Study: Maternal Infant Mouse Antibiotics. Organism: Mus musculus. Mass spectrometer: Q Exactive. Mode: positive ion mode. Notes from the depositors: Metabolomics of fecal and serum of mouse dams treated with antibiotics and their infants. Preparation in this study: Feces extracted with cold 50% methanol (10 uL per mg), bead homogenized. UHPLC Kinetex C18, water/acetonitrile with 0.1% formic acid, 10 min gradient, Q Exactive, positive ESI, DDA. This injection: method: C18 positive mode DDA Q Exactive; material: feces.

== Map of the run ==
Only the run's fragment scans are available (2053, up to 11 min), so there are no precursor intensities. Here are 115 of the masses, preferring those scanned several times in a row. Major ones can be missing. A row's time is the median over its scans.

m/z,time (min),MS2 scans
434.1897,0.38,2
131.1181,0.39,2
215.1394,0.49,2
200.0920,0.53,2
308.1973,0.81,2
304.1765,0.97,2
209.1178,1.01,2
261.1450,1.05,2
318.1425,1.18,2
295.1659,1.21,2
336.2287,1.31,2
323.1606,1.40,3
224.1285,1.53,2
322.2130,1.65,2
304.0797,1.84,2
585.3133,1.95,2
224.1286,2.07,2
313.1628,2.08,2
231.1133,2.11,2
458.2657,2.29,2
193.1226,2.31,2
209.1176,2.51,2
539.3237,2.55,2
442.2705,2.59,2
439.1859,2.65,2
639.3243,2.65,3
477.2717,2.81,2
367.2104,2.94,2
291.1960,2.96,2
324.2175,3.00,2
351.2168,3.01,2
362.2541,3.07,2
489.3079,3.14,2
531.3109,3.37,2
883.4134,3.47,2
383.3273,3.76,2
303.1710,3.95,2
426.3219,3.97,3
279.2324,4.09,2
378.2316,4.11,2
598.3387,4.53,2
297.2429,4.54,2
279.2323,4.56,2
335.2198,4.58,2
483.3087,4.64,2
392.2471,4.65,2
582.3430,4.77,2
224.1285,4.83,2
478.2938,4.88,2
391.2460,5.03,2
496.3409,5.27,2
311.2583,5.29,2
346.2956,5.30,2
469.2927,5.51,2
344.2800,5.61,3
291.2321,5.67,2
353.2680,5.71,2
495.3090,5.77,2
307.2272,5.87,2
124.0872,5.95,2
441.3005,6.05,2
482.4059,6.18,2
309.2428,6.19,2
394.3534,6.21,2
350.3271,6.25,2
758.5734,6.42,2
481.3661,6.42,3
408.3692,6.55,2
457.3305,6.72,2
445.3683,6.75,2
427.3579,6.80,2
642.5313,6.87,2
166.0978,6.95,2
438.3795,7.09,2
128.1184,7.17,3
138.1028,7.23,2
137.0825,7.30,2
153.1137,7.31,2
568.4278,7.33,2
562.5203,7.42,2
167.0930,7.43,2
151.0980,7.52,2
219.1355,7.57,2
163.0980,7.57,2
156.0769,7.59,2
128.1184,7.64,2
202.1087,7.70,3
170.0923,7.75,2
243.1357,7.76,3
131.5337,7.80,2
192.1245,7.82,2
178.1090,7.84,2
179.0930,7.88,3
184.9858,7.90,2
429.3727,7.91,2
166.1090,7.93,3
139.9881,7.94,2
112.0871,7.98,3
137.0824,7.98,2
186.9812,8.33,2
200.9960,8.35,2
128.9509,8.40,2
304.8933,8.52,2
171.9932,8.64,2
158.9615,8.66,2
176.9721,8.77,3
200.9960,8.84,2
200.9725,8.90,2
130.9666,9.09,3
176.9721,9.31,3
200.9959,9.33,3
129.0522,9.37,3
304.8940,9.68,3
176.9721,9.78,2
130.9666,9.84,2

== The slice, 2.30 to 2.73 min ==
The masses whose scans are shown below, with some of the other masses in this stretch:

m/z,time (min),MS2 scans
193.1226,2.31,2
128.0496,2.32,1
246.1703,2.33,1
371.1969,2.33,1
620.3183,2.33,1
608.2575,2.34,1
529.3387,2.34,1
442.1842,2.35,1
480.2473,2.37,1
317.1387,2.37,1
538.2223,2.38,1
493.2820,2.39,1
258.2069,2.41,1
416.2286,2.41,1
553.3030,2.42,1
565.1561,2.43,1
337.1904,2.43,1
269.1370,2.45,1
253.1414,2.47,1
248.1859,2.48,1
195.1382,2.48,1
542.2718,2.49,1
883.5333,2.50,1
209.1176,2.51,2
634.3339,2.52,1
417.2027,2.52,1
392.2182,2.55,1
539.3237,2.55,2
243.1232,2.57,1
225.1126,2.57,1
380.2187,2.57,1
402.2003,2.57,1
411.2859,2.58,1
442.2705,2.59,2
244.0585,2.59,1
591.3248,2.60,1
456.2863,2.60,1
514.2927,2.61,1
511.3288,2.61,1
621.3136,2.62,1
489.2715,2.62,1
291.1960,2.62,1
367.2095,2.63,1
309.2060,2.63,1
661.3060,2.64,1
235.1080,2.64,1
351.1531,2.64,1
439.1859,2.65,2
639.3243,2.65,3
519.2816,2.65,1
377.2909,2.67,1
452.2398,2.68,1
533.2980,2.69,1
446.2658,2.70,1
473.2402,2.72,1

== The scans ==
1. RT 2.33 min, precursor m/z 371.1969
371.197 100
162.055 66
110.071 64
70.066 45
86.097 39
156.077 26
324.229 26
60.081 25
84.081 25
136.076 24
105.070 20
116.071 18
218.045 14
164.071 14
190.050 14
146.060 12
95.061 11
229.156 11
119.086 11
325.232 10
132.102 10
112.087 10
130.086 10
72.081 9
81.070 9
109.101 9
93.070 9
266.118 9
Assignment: Ion C21H27N2O4+, likely [M]+ of C21H27N2O4; structure open. This scan alone may not settle the call. (p = 0.79).
Annotated peaks:
60.081 = C3H10N+
70.066 = C4H8N+
72.081 = C4H10N+
81.070 = C6H9+
84.081 = C5H10N+
86.097 = C5H12N+
93.070 = C7H9+
95.061 = C5H7N2+
105.070 = C8H9+
109.101 = C8H13+
116.071 = C5H10NO2+
119.086 = C9H11+
130.086 = C6H12NO2+
132.102 = C6H14NO2+
136.076 = C8H10NO+
146.060 = C9H8NO+
162.055 = C9H8NO2+
164.071 = C9H10NO2+
190.050 = C10H8NO3+ (loss of C11H19NO)
218.045 = C11H8NO4+ (loss of C10H19N)
229.156 = C11H21N2O3+ (loss of C10H6O)
266.118 = C17H16NO2+ (loss of C4H11NO2)
371.197 = C21H27N2O4+ precursor
Candidates for C21H27N2O4 [M]+, with the chance of each:
C[N+](C)(C)C(Cc1ccc(O)cc1)C(=O)NC(Cc1ccccc1)C(=O)O (in silico) (0.18)
none of these (0.82)

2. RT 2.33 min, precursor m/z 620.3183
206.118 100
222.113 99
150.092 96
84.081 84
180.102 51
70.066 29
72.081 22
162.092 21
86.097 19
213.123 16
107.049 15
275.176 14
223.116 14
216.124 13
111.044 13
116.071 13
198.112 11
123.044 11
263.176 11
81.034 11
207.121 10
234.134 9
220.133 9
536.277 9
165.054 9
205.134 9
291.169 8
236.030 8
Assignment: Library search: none. Formula candidates: C31H46N3O10+, score 0.34. Low-mass fragments fit 150.092 C9H12NO+, 123.044 C7H7O2+, 116.071 C5H10NO2+, 111.044 C6H7O2+, 107.049 C7H7O+, 86.097 C5H12N+, 84.081 C5H10N+, 81.034 C5H5O+, 72.081 C4H10N+, 70.066 C4H8N+.

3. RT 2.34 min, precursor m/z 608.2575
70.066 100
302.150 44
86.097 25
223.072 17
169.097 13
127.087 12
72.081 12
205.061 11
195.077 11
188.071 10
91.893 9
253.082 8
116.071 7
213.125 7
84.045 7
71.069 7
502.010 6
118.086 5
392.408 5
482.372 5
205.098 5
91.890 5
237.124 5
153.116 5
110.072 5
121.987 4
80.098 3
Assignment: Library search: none. Formula candidates: C27H38N5O11+, score 0.09. Low-mass fragments fit 169.097 C8H13N2O2+, 127.087 C6H11N2O+, 118.086 C5H12NO2+, 116.071 C5H10NO2+, 86.097 C5H12N+, 84.045 C4H6NO+, 72.081 C4H10N+, 70.066 C4H8N+.

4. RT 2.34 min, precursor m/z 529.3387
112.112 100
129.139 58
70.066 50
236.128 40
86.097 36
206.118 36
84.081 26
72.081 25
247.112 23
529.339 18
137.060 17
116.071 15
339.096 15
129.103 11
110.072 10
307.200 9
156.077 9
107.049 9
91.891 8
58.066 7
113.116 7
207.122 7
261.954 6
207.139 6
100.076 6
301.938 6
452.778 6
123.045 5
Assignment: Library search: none. Formula candidates: C29H45N4O5+, score 0.13. Low-mass fragments fit 156.077 C6H10N3O2+, 137.060 C8H9O2+, 129.139 C7H17N2+, 129.103 C6H13N2O+, 123.045 C7H7O2+, 116.071 C5H10NO2+, 112.112 C7H14N+, 110.072 C5H8N3+, 107.049 C7H7O+, 100.076 C5H10NO+, 86.097 C5H12N+, 84.081 C5H10N+, 72.081 C4H10N+, 70.066 C4H8N+, 58.066 C3H8N+.

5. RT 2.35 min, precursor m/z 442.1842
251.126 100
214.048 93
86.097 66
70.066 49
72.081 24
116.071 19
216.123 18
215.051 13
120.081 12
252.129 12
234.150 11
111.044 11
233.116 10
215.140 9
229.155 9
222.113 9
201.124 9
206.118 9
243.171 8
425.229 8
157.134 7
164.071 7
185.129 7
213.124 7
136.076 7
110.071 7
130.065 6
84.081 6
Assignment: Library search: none. No formula scored well. Low-mass fragments fit 157.134 C8H17N2O+, 136.076 C8H10NO+, 130.065 C9H8N+, 120.081 C8H10N+, 116.071 C5H10NO2+, 111.044 C6H7O2+, 110.071 C5H8N3+, 86.097 C5H12N+, 84.081 C5H10N+, 72.081 C4H10N+, 70.066 C4H8N+.

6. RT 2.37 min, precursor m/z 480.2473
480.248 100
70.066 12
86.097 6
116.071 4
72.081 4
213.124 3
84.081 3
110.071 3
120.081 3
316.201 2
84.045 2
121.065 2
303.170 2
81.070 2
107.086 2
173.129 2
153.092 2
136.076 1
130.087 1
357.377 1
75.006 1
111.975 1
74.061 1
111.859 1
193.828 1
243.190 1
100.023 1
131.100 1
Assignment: Ion C25H35N3NaO5+, likely [M+Na]+ of C25H35N3O5; structure open. (p = 0.85). Class: Phenols. Another ion of the same compound would help confirm this.
Annotated peaks:
70.066 = C4H8N+
72.081 = C4H10N+
74.061 = C3H8NO+
81.070 = C6H9+
84.045 = C4H6NO+
84.081 = C5H10N+
86.097 = C5H12N+
107.086 = C8H11+
110.071 = C5H8N3+
116.071 = C5H10NO2+
120.081 = C8H10N+
121.065 = C8H9O+
130.087 = C6H12NO2+
136.076 = C8H10NO+
153.092 = C9H13O2+
173.129 = C8H17N2O2+
213.124 = C10H17N2O3+
316.201 = C16H27N3NaO2+ (loss of C9H8O3)
480.248 = C25H35N3NaO5+ precursor

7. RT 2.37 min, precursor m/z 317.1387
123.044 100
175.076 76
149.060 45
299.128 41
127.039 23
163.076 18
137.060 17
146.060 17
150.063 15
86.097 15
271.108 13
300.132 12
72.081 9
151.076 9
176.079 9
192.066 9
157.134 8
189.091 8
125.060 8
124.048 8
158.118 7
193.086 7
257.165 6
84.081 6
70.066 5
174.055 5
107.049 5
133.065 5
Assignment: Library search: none. Formula candidates: C12H22N4O4P+, score 0.21. Mass differences fit H2O to 299.128. Low-mass fragments fit 158.118 C8H16NO2+, 157.134 C8H17N2O+, 151.076 C9H11O2+, 137.060 C8H9O2+, 127.039 C6H7O3+, 125.060 C7H9O2+, 123.044 C7H7O2+, 107.049 C7H7O+, 86.097 C5H12N+, 84.081 C5H10N+, 72.081 C4H10N+, 70.066 C4H8N+.

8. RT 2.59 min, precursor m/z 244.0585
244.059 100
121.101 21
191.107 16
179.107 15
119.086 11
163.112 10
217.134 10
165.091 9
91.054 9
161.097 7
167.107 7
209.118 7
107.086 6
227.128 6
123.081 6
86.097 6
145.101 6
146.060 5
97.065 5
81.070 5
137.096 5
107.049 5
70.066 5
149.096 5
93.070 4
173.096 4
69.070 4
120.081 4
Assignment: Composition C11H11NNaO4+; not identified further. Another ion of the same compound would help confirm this.

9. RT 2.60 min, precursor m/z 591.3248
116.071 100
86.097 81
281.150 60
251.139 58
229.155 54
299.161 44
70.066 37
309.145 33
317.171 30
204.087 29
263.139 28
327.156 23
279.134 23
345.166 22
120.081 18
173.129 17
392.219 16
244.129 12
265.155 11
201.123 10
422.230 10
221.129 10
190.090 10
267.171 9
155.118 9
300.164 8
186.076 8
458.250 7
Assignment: Ion C26H47N4O11+, likely [M+H]+ of C26H46N4O11; structure open. (p = 0.75).
Annotated peaks:
70.066 = C4H8N+
86.097 = C5H12N+
116.071 = C5H10NO2+
120.081 = C8H10N+
155.118 = C8H15N2O+
173.129 = C8H17N2O2+
186.076 = C8H12NO4+
201.123 = C9H17N2O3+
204.087 = C8H14NO5+
221.129 = C12H17N2O2+
229.155 = C11H21N2O3+
244.129 = C10H18N3O4+
251.139 = C13H19N2O3+
263.139 = C14H19N2O3+
265.155 = C14H21N2O3+
267.171 = C14H23N2O3+
279.134 = C14H19N2O4+
281.150 = C14H21N2O4+
299.161 = C14H23N2O5+
309.145 = C15H21N2O5+
317.171 = C14H25N2O6+
327.156 = C15H23N2O6+
345.166 = C15H25N2O7+
392.219 = C22H32O6+•
422.230 = C23H34O7+•
458.250 = C21H36N3O8+ (loss of C5H11NO3)

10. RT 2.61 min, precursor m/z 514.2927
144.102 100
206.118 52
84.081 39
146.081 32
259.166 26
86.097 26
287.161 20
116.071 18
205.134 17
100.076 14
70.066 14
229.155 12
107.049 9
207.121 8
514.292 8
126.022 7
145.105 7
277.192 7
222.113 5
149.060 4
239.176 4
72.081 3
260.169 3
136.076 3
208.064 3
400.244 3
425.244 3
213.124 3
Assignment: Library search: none. No formula scored well. Low-mass fragments fit 146.081 C6H12NO3+, 144.102 C7H14NO2+, 116.071 C5H10NO2+, 107.049 C7H7O+, 100.076 C5H10NO+, 86.097 C5H12N+, 84.081 C5H10N+, 70.066 C4H8N+.

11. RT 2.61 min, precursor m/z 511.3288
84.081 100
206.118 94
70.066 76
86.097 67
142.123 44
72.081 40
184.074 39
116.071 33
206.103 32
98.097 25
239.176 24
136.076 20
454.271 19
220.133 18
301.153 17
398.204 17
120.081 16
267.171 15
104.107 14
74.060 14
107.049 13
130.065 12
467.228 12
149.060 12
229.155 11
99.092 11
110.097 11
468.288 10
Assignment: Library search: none. Formula candidates: C29H43N4O4+, score 0.19. Low-mass fragments fit 142.123 C8H16NO+, 136.076 C8H10NO+, 130.065 C9H8N+, 120.081 C8H10N+, 116.071 C5H10NO2+, 110.097 C7H12N+, 107.049 C7H7O+, 104.107 C5H14NO+, 99.092 C5H11N2+, 98.097 C6H12N+, 86.097 C5H12N+, 84.081 C5H10N+, 74.060 C3H8NO+, 72.081 C4H10N+, 70.066 C4H8N+.

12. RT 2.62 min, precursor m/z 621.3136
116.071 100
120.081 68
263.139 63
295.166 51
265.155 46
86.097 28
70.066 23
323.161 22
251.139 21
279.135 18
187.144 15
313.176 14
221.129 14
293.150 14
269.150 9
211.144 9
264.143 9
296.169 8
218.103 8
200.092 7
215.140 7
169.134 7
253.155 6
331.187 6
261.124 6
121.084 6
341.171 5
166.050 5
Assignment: Ion C30H45N4O10+, likely [M+H]+ of C30H44N4O10; structure open. (p = 0.88).
Annotated peaks:
70.066 = C4H8N+
86.097 = C5H12N+
116.071 = C5H10NO2+
120.081 = C8H10N+
166.050 = C8H8NO3+
169.134 = C9H17N2O+
187.144 = C9H19N2O2+
200.092 = C9H14NO4+
211.144 = C11H19N2O2+
215.140 = C10H19N2O3+
218.103 = C9H16NO5+
221.129 = C12H17N2O2+
251.139 = C13H19N2O3+
253.155 = C13H21N2O3+
261.124 = C14H17N2O3+
263.139 = C14H19N2O3+
265.155 = C14H21N2O3+
269.150 = C13H21N2O4+
279.135 = C14H19N2O4+
293.150 = C15H21N2O4+
295.166 = C15H23N2O4+
313.176 = C15H25N2O5+
323.161 = C16H23N2O5+
331.187 = C15H27N2O6+
341.171 = C16H25N2O6+

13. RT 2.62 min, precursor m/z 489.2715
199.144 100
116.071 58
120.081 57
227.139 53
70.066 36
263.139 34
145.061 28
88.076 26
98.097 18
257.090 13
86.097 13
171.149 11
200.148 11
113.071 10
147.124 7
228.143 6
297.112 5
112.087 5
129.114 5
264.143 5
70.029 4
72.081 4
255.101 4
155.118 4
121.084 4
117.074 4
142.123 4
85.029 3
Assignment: Ion formula probably C25H37N4O6+. (p = 0.64).
Annotated peaks:
70.029 = C3H4NO+
70.066 = C4H8N+
72.081 = C4H10N+
86.097 = C5H12N+
88.076 = C4H10NO+
98.097 = C6H12N+
112.087 = C5H10N3+
113.071 = C5H9N2O+
116.071 = C5H10NO2+
120.081 = C8H10N+
129.114 = C5H13N4+
145.061 = C5H9N2O3+
147.124 = C5H15N4O+
155.118 = C8H15N2O+
171.149 = C9H19N2O+
199.144 = C10H19N2O2+
227.139 = C11H19N2O3+
255.101 = C16H15O3+
257.090 = C11H15NO6+•
263.139 = C14H19N2O3+

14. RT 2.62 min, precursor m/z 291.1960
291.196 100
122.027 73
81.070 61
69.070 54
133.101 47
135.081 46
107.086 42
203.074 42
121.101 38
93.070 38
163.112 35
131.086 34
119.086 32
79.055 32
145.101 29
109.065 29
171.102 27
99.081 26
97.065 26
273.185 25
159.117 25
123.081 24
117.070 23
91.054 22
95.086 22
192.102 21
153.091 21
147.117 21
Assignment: Composition C18H27O3+; not identified further. (p = 1.00).
Annotated peaks:
69.070 = C5H9+
79.055 = C6H7+
81.070 = C6H9+
91.054 = C7H7+
93.070 = C7H9+ (loss of C11H18O3)
95.086 = C7H11+ (loss of C11H16O3)
97.065 = C6H9O+ (loss of C12H18O2)
99.081 = C6H11O+ (loss of C12H16O2)
107.086 = C8H11+ (loss of C10H16O3)
109.065 = C7H9O+ (loss of C11H18O2)
117.070 = C9H9+ (loss of C9H18O3)
119.086 = C9H11+ (loss of C9H16O3)
121.101 = C9H13+ (loss of C9H14O3)
123.081 = C8H11O+ (loss of C10H16O2)
131.086 = C10H11+ (loss of C8H16O3)
133.101 = C10H13+ (loss of C8H14O3)
135.081 = C9H11O+ (loss of C9H16O2)
145.101 = C11H13+ (loss of C7H14O3)
147.117 = C11H15+ (loss of C7H12O3)
153.091 = C9H13O2+ (loss of C9H14O)
159.117 = C12H15+ (loss of C6H12O3)
163.112 = C11H15O+ (loss of C7H12O2)
171.102 = C9H15O3+ (loss of C9H12)
273.185 = C18H25O2+ (loss of H2O)
291.196 = C18H27O3+ precursor

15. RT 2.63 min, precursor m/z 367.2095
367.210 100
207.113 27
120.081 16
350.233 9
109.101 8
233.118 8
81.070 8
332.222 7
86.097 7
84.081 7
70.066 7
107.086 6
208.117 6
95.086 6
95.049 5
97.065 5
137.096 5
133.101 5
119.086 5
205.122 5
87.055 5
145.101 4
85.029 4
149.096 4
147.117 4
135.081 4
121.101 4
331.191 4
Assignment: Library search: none. No formula scored well. Low-mass fragments fit 149.096 C10H13O+, 147.117 C11H15+, 145.101 C11H13+, 137.096 C9H13O+, 135.081 C9H11O+, 133.101 C10H13+, 121.101 C9H13+, 120.081 C8H10N+, 119.086 C9H11+, 109.101 C8H13+, 107.086 C8H11+, 97.065 C6H9O+, 95.086 C7H11+, 95.049 C6H7O+, 87.055 C3H7N2O+, 86.097 C5H12N+, 85.029 C4H5O2+, 84.081 C5H10N+, 81.070 C6H9+, 70.066 C4H8N+.

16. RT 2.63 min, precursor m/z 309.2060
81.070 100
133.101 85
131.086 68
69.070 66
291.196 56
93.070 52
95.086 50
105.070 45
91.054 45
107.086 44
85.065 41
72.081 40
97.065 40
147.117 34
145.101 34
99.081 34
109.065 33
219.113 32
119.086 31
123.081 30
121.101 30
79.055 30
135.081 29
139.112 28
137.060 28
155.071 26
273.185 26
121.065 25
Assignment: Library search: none. No formula scored well. Mass differences fit H2O to 291.196, 2 H2O to 273.185. Low-mass fragments fit 155.071 C8H11O3+, 147.117 C11H15+, 145.101 C11H13+, 139.112 C9H15O+, 137.060 C8H9O2+, 135.081 C9H11O+, 133.101 C10H13+, 131.086 C10H11+, 123.081 C8H11O+, 121.101 C9H13+, 121.065 C8H9O+, 119.086 C9H11+, 109.065 C7H9O+, 107.086 C8H11+, 105.070 C8H9+, 99.081 C6H11O+, 97.065 C6H9O+, 95.086 C7H11+, 93.070 C7H9+, 91.054 C7H7+, 85.065 C5H9O+, 81.070 C6H9+, 79.055 C6H7+, 72.081 C4H10N+, 69.070 C5H9+.

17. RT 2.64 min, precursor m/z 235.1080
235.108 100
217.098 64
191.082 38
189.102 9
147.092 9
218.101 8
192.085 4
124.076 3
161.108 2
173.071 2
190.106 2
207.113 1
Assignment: [M+H]+ of C12H14N2O3; best candidate, uncertain: 4-(2-hydroxyethyl)-6,7-dimethyl-1H-quinoxaline-2,3-dione, Cc1cc2[nH]c(=O)c(=O)n(CCO)c2cc1C. (p = 0.56).
Annotated peaks:
124.076 = C7H10NO+ (loss of C5H5NO2)
147.092 = C9H11N2+ (loss of C3H4O3)
189.102 = C11H13N2O+ (loss of CH2O2)
191.082 = C10H11N2O2+ (loss of C2H4O)
217.098 = C12H13N2O2+ (loss of H2O)
235.108 = C12H15N2O3+ precursor
Candidates for C12H14N2O3 [M+H]+, with the chance of each:
4-(2-hydroxyethyl)-6,7-dimethyl-1H-quinoxaline-2,3-dione, Cc1cc2[nH]c(=O)c(=O)n(CCO)c2cc1C (0.56)
none of these (0.44)

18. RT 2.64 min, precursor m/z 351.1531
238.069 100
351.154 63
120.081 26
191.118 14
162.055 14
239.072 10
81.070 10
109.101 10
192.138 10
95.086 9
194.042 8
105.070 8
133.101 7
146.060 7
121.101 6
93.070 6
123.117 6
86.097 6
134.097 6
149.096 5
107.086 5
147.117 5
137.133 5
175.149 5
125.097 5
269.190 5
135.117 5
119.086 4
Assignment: Ion C15H24N2NaO6+, likely [M+Na]+ of C15H24N2O6; structure open. Another ion of the same compound would help confirm this. (p = 0.82).
Annotated peaks:
81.070 = C6H9+
86.097 = C5H12N+
93.070 = C7H9+
95.086 = C7H11+
105.070 = C8H9+
107.086 = C8H11+
109.101 = C8H13+
119.086 = C9H11+
120.081 = C8H10N+
121.101 = C9H13+
123.117 = C9H15+
125.097 = C8H13O+
133.101 = C10H13+
134.097 = C9H12N+
135.117 = C10H15+
137.133 = C10H17+
146.060 = C9H8NO+
147.117 = C11H15+
149.096 = C10H13O+
162.055 = C9H8NO2+
175.149 = C13H19+ (loss of C2H5N2NaO6)
191.118 = C11H15N2O+ (loss of C4H9NaO5)
192.138 = C12H18NO+ (loss of C3H6NNaO5)
194.042 = C7H9NNaO4+ (loss of C8H15NO2)
238.069 = C9H13NNaO5+ (loss of C6H11NO)
351.154 = C15H24N2NaO6+ precursor

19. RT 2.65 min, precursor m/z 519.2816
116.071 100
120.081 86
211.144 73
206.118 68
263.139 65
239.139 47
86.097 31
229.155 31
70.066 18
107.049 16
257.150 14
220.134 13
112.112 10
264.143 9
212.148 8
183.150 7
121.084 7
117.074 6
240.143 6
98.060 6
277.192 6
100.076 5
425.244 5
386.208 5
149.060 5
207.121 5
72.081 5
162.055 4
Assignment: Ion C26H39N4O7+, likely [M+H]+ of C26H38N4O7; structure open. (p = 0.84). Class: Carboxylic acids and derivatives.
Annotated peaks:
70.066 = C4H8N+
72.081 = C4H10N+
86.097 = C5H12N+
98.060 = C5H8NO+
100.076 = C5H10NO+
107.049 = C7H7O+
112.112 = C7H14N+
116.071 = C5H10NO2+
120.081 = C8H10N+
149.060 = C9H9O2+
162.055 = C9H8NO2+
183.150 = C10H19N2O+
206.118 = C12H16NO2+
211.144 = C11H19N2O2+
220.134 = C13H18NO2+
229.155 = C11H21N2O3+
239.139 = C12H19N2O3+
257.150 = C12H21N2O4+
263.139 = C14H19N2O3+
277.192 = C16H25N2O2+
386.208 = C21H28N3O4+ (loss of C5H11NO3)
425.244 = C25H33N2O4+ (loss of CH6N2O3)

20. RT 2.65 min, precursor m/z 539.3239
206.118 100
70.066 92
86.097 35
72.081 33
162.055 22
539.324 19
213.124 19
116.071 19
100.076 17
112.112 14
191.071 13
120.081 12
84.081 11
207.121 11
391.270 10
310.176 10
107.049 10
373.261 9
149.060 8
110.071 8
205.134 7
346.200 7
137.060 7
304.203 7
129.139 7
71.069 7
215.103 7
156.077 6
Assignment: Ion C30H43N4O5+, likely [M+H]+ of C30H42N4O5; structure open. This scan alone may not settle the call. (p = 0.76).
Annotated peaks:
70.066 = C4H8N+
72.081 = C4H10N+
84.081 = C5H10N+
86.097 = C5H12N+
100.076 = C5H10NO+
107.049 = C7H7O+
110.071 = C5H8N3+
112.112 = C7H14N+
116.071 = C5H10NO2+
120.081 = C8H10N+
129.139 = C7H17N2+
137.060 = C8H9O2+
149.060 = C9H9O2+
156.077 = C6H10N3O2+
162.055 = C9H8NO2+
191.071 = C11H11O3+
205.134 = C12H17N2O+
206.118 = C12H16NO2+
213.124 = C10H17N2O3+
215.103 = C9H15N2O4+
304.203 = C17H26N3O2+
310.176 = C15H24N3O4+
373.261 = C21H33N4O2+ (loss of C9H10O3)
539.324 = C30H43N4O5+ precursor

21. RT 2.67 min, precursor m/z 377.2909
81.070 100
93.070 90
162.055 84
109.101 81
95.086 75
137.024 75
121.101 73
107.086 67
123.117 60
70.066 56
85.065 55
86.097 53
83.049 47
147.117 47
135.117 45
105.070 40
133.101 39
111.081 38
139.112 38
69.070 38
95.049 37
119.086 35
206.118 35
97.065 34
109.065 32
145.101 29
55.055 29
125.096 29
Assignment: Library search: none. No formula scored well. Low-mass fragments fit 147.117 C11H15+, 145.101 C11H13+, 139.112 C9H15O+, 135.117 C10H15+, 133.101 C10H13+, 125.096 C8H13O+, 123.117 C9H15+, 121.101 C9H13+, 119.086 C9H11+, 111.081 C7H11O+, 109.101 C8H13+, 109.065 C7H9O+, 107.086 C8H11+, 105.070 C8H9+, 97.065 C6H9O+, 95.086 C7H11+, 95.049 C6H7O+, 93.070 C7H9+, 86.097 C5H12N+, 85.065 C5H9O+, 83.049 C5H7O+, 81.070 C6H9+, 70.066 C4H8N+, 69.070 C5H9+.

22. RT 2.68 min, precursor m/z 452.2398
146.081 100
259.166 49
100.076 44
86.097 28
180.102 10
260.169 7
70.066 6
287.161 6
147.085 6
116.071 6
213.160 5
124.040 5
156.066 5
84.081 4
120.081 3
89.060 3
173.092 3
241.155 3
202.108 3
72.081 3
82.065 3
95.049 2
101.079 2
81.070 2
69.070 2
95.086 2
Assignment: Ion C22H34N3O7+, likely [M+H]+ of C22H33N3O7; structure open. (p = 0.88). Class: Carboxylic acids and derivatives.
Annotated peaks:
70.066 = C4H8N+
86.097 = C5H12N+
100.076 = C5H10NO+
116.071 = C5H10NO2+
124.040 = C6H6NO2+
146.081 = C6H12NO3+
156.066 = C7H10NO3+
180.102 = C10H14NO2+
213.160 = C11H21N2O2+
259.166 = C12H23N2O4+ (loss of C10H11NO3)
287.161 = C13H23N2O5+ (loss of C9H11NO2)

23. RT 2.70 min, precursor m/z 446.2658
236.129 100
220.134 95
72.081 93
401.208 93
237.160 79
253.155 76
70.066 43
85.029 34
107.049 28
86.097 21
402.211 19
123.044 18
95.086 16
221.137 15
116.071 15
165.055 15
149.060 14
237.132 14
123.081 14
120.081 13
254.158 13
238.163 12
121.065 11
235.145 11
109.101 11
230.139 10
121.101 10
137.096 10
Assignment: Ion formula probably C24H36N3O5+. (p = 0.83).
Annotated peaks:
70.066 = C4H8N+
72.081 = C4H10N+
85.029 = C4H5O2+
86.097 = C5H12N+
95.086 = C7H11+
107.049 = C7H7O+
109.101 = C8H13+
116.071 = C5H10NO2+
120.081 = C8H10N+
121.065 = C8H9O+
121.101 = C9H13+
123.044 = C7H7O2+
123.081 = C8H11O+
137.096 = C9H13O+
149.060 = C9H9O2+
165.055 = C9H9O3+
220.134 = C13H18NO2+
230.139 = C11H20NO4+
235.145 = C13H19N2O2+
236.129 = C13H18NO3+
237.160 = C13H21N2O2+
253.155 = C13H21N2O3+ (loss of C11H15NO2)
401.208 = C22H29N2O5+ (loss of C2H7N)

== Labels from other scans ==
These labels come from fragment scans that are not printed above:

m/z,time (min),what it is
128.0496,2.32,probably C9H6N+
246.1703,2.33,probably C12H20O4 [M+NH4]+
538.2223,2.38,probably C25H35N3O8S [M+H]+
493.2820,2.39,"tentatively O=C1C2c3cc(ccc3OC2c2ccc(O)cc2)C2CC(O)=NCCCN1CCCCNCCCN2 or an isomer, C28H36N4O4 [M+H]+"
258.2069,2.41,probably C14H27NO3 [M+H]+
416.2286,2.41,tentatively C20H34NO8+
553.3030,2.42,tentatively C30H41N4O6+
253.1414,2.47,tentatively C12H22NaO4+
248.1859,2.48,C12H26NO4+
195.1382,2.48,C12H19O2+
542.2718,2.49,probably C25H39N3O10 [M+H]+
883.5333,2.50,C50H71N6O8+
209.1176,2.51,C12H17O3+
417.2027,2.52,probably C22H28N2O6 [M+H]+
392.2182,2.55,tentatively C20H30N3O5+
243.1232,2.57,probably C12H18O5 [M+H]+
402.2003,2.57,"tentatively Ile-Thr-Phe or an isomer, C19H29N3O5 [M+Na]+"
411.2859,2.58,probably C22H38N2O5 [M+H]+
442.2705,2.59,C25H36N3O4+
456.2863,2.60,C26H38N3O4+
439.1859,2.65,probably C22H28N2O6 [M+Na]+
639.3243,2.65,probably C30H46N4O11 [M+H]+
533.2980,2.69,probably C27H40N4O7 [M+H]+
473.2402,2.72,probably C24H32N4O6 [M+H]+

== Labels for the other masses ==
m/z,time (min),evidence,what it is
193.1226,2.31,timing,probably [M+H-2H2O]+ of the molecule that gives 246.1703 (C12H20O4)
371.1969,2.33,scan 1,probably C21H27N2O4 [M]+
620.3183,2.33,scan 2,unlabelled
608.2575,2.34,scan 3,unlabelled
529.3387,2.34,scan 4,unlabelled
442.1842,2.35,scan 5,unlabelled
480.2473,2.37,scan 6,probably C25H35N3O5 [M+Na]+
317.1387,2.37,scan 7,unlabelled
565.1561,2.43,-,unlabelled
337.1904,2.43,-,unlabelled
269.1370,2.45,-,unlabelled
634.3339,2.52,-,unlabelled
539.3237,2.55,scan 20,probably C30H42N4O5 [M+H]+
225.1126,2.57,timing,probably [M+H-H2O]+ of the molecule that gives 243.1232 (C12H18O5)
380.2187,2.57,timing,probably [M+H]+ of the molecule that gives 402.2003 (tentatively Ile-Thr-Phe or an isomer)
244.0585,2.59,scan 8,probably C11H11NNaO4+
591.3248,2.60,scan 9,probably C26H46N4O11 [M+H]+
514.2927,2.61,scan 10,unlabelled
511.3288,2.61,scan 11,unlabelled
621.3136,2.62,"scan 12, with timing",probably [M+H-H2O]+ of the molecule that gives 639.3243 (C30H46N4O11)
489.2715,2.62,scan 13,tentatively C25H37N4O6+
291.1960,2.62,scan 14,C18H27O3+
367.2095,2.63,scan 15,unlabelled
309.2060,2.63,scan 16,unlabelled
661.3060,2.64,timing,probably [M+Na]+ of the molecule that gives 639.3243 (C30H46N4O11)
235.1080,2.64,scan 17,"tentatively 4-(2-hydroxyethyl)-6,7-dimethyl-1H-quinoxaline-2,3-dione, C12H14N2O3 [M+H]+"
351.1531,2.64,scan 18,probably C15H24N2O6 [M+Na]+
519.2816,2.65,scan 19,probably C26H38N4O7 [M+H]+
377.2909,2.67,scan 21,unlabelled
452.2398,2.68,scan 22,probably C22H33N3O7 [M+H]+
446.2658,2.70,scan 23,tentatively C24H36N3O5+

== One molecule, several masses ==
- At 2.33 min, 2 masses probably come from one molecule, C12H20O4: 246.1703 [M+NH4]+ and 193.1226 [M+H-2H2O]+.
- At 2.57 min, 2 masses probably come from one molecule, C12H18O5: 243.1232 [M+H]+ and 225.1126 [M+H-H2O]+.
- At 2.57 min, 2 masses probably come from one molecule, tentatively Ile-Thr-Phe or an isomer (C19H29N3O5): 402.2003 [M+Na]+ and 380.2187 [M+H]+.
- At 2.65 min, 3 masses probably come from one molecule, C30H46N4O11: 639.3243 [M+H]+, 661.3060 [M+Na]+ and 621.3136 [M+H-H2O]+.